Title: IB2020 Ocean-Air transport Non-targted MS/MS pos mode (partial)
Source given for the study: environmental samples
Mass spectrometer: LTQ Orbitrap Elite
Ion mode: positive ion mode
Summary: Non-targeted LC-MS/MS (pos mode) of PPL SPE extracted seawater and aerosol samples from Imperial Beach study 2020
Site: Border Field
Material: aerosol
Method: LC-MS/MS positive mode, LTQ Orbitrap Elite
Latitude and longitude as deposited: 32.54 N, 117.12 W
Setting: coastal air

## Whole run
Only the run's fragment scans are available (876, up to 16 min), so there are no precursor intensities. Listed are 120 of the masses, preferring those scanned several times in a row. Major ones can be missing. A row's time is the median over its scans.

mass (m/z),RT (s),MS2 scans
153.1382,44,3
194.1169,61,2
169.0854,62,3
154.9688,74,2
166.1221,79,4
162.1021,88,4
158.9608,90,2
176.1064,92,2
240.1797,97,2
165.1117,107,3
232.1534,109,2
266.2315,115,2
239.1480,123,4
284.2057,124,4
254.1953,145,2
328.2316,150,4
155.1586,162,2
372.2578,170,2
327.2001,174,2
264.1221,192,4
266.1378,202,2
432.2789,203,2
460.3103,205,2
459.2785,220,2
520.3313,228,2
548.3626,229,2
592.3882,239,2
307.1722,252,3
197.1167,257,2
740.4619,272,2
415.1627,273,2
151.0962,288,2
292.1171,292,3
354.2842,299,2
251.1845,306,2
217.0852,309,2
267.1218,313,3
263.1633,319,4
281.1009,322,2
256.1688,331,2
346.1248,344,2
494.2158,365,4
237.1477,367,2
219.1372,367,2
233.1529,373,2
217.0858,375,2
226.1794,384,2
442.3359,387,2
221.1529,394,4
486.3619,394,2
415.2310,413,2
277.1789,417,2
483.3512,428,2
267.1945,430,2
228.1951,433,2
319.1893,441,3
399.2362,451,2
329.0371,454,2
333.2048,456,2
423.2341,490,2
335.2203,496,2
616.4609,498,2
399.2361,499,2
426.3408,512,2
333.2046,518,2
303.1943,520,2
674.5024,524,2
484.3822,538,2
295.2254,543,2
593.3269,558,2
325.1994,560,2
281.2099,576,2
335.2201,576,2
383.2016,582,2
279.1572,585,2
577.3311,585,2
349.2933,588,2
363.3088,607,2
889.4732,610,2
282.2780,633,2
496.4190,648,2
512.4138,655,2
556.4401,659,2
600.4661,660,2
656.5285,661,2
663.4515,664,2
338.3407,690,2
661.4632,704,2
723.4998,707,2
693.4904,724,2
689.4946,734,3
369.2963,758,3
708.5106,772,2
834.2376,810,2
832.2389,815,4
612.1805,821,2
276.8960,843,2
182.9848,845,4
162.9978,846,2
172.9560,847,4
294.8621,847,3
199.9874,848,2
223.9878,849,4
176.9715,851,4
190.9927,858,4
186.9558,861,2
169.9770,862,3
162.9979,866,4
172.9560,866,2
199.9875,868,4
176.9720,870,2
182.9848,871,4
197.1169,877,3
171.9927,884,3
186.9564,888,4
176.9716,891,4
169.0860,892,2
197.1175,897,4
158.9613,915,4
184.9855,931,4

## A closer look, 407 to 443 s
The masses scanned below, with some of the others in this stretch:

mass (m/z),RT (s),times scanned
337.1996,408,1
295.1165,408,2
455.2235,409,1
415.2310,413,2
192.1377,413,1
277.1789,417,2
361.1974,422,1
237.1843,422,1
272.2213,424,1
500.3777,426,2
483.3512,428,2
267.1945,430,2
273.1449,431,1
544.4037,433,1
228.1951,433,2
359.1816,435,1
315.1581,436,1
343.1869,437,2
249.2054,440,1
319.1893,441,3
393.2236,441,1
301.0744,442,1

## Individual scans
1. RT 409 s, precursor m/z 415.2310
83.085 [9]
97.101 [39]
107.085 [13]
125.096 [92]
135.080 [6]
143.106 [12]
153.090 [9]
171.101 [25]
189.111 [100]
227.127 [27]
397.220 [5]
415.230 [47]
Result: Ion formula C21H35O8+; adduct and structure open. Confidence 0.96.

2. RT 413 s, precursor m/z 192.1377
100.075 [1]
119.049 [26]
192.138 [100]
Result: Ion formula C12H18NO+; adduct and structure open. Confidence 1.00.

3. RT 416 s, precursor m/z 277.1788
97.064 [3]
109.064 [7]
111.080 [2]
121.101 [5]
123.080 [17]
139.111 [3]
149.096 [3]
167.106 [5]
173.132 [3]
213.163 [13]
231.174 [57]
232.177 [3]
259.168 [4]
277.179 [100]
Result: Precursor loses CH2O2 to 231.174, CH2O2 + H2O to 213.163. Tentatively 13-Keto-8(14)-Podocarpen-18-oic acid, CC1(C(=O)O)CCCC2(C)C3CCC(=O)C=C3CCC12 (C17H24O3, [M+H]+). Confidence 0.59.
Possible structures for C17H24O3 [M+H]+ (probability): 13-Keto-8(14)-Podocarpen-18-oic acid, CC1(C(=O)O)CCCC2(C)C3CCC(=O)C=C3CCC12 (0.59); CC1(C(=O)O)CCC2C(CCC3=CC(=O)CCC32C)C1 (0.04); CC(C)=C1CC(C)(C(=O)O)C23CCCC12CC(=O)CC3 (0.03); not listed (0.34)

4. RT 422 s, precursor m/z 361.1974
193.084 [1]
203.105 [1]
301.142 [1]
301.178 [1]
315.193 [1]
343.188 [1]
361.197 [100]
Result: Precursor loses CH2O2 to 315.193. Best ion formula, uncertain: C19H30NaO5+. This ion alone may not settle the call.

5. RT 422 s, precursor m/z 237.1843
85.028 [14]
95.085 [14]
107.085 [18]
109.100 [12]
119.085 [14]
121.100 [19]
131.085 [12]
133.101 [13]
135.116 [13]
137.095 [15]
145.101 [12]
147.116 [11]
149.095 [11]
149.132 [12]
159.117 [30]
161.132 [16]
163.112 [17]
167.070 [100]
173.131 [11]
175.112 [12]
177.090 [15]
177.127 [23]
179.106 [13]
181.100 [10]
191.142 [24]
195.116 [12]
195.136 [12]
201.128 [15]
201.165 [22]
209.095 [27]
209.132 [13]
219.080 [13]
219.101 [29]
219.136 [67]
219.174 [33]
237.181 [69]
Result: Precursor loses H2O to 219.174, C3H6 to 195.136, C2H6O to 191.142. Ion formula C15H25O2+; adduct and structure open. Confidence 1.00.

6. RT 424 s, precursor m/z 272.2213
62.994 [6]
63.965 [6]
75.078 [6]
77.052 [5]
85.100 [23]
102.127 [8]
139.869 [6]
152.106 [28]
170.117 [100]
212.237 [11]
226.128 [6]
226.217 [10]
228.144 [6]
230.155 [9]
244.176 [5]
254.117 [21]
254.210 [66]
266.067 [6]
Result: Precursor loses H2O to 254.210, CH2O2 to 226.217. Ion C15H30NO3+, likely [M+H]+ of C15H29NO3; structure open. Confidence 0.87. Class: Fatty Acyls. This scan alone may not settle the call.

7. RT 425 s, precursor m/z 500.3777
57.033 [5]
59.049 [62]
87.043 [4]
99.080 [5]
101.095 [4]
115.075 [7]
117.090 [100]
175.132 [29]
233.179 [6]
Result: [M+NH4]+ of C24H50O9, probably PPG (8), CC(O)COC(C)COC(C)COC(C)COC(C)COC(C)COC(C)COC(C)CO. Confidence 0.71. Class: Organooxygen compounds.
Possible structures for C24H50O9 [M+NH4]+ (probability): PPG (8), CC(O)COC(C)COC(C)COC(C)COC(C)COC(C)COC(C)COC(C)CO (0.71); CC(O)COC(C)COC(C)COC(C)COCC(C)OCC(C)OCC(C)OCC(C)O (0.06); not listed (0.23)

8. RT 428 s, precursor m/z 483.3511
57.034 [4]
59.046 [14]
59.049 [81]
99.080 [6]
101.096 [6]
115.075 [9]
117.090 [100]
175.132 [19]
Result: Appears at about the same time as scan 7, and together they fit one molecule, C24H50O9, as [M+NH4]+ there and [M+H]+ here. Tentatively PPG (8), CC(O)COC(C)COC(C)COC(C)COC(C)COC(C)COC(C)COC(C)CO (C24H50O9, [M+H]+). Confidence 0.68.
Possible structures for C24H50O9 [M+H]+ (probability): PPG (8), CC(O)COC(C)COC(C)COC(C)COC(C)COC(C)COC(C)COC(C)CO (0.68); not listed (0.32)

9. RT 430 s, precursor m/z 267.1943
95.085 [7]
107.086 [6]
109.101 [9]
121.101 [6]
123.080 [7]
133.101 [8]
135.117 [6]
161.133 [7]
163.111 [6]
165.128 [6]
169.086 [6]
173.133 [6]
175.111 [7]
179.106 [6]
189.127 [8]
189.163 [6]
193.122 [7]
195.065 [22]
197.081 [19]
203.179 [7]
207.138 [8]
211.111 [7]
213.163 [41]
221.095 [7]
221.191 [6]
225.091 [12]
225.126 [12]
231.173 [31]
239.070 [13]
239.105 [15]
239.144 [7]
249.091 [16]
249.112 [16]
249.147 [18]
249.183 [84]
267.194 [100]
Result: Precursor loses H2O to 249.183, 2 H2O to 231.173, 3 H2O to 213.163. Ion C16H27O3+, likely [M+H]+ of C16H26O3; structure open. Confidence 0.86.

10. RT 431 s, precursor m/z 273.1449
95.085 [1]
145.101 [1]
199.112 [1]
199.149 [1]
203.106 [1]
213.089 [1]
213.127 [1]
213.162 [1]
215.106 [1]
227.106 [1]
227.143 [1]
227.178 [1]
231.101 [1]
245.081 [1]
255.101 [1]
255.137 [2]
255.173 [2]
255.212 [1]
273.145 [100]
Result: Ion formula C15H22NaO3+; adduct and structure open. This ion alone may not settle the call.

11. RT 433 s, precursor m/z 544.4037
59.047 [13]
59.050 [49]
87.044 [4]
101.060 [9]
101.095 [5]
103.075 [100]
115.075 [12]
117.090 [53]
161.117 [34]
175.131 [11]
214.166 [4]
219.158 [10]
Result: Ion C26H58NO10+, likely [M+NH4]+ of C26H54O10; structure open. Confidence 0.99.

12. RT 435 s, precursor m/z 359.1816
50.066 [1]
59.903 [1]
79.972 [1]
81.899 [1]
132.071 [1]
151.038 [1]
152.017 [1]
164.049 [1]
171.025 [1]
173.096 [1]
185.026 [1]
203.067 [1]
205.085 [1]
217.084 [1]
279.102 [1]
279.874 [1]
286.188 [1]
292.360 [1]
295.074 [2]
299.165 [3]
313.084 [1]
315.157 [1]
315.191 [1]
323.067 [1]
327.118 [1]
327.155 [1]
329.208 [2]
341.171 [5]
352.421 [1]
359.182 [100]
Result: Precursor loses H2O to 341.171, CH4O to 327.155, CO2 to 315.191. Best ion formula, uncertain: C19H28NaO5+.

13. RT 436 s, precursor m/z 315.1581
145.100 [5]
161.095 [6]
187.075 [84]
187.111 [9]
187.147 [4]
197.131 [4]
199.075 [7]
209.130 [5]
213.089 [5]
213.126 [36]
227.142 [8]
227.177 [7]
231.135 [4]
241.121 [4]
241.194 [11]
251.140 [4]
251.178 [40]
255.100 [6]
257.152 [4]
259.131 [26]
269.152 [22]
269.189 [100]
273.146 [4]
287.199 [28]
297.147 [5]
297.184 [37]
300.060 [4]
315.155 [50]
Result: Precursor loses CH2O2 to 269.152. Ion C19H23O4+, likely [M+H]+ of C19H22O4; structure open.

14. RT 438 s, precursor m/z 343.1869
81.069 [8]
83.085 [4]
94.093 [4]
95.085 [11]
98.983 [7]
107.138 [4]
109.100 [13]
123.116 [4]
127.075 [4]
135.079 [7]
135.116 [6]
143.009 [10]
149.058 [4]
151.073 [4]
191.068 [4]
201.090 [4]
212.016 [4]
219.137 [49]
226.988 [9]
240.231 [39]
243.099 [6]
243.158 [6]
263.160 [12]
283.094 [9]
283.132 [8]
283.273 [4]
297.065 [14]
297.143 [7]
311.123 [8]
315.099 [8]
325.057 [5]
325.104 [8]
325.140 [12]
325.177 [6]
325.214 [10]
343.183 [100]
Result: Precursor loses H2O to 325.177. Fragments with one fitting formula: 127.075 C7H11O2+, 123.116 C9H15+, 83.085 C6H11+, 81.069 C6H9+.

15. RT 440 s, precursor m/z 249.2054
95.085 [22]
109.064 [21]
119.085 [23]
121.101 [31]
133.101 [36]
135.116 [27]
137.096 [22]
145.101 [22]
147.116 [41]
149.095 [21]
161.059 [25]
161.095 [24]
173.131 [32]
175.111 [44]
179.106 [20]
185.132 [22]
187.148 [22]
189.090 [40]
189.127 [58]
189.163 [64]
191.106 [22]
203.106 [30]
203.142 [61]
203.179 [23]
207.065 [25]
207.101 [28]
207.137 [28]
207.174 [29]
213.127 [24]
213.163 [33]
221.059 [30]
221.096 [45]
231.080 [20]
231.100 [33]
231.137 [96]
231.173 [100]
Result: Best ion formula, uncertain: C13H29O4+. The call may need more than this one scan.

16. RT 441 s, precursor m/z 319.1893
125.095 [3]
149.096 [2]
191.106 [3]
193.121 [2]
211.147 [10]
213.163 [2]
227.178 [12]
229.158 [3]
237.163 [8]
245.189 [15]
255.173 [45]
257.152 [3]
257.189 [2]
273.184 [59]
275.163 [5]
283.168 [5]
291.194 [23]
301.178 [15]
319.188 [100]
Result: Ion formula C19H27O4+; adduct and structure open. Confidence 1.00.

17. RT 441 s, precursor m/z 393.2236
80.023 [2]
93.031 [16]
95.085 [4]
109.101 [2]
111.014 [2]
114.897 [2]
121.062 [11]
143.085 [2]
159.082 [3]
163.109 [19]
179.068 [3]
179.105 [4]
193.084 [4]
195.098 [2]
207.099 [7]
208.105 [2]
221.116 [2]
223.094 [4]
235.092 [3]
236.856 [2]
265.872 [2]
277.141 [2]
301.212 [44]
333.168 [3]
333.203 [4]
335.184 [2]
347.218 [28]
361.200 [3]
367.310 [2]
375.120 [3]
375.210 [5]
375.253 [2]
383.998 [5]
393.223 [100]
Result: Precursor loses CH2O2 to 347.218, C2H4O2 to 333.203. Best ion formula, uncertain: C20H34NaO6+. Confidence 0.66.

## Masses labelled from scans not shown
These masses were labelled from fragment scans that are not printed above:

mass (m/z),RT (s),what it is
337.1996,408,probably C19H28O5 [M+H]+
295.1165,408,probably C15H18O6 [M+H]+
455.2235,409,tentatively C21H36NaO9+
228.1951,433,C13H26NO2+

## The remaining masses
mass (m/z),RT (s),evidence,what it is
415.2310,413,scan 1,C21H35O8+
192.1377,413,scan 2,C12H18NO+
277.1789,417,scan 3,"tentatively 13-Keto-8(14)-Podocarpen-18-oic acid, C17H24O3 [M+H]+"
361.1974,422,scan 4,tentatively C19H30NaO5+
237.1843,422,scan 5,C15H25O2+
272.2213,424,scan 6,probably C15H29NO3 [M+H]+
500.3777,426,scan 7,"likely PPG (8), C24H50O9 [M+NH4]+, usually a lab contaminant"
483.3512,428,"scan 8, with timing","probably [M+H]+ of the molecule that gives 500.3777 (likely PPG (8)), usually a lab contaminant"
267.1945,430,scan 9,probably C16H26O3 [M+H]+
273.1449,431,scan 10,probably C15H22NaO3+
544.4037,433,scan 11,probably C26H54O10 [M+NH4]+
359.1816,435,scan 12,tentatively C19H28NaO5+
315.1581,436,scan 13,probably C19H22O4 [M+H]+
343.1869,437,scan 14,unlabelled
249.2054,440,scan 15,tentatively C13H29O4+
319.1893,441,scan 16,C19H27O4+
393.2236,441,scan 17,tentatively C20H34NaO6+
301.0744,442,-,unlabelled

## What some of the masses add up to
- At 426 s, 2 masses probably come from one molecule, likely PPG (8) (C24H50O9), usually a lab contaminant: 500.3777 [M+NH4]+ and 483.3512 [M+H]+.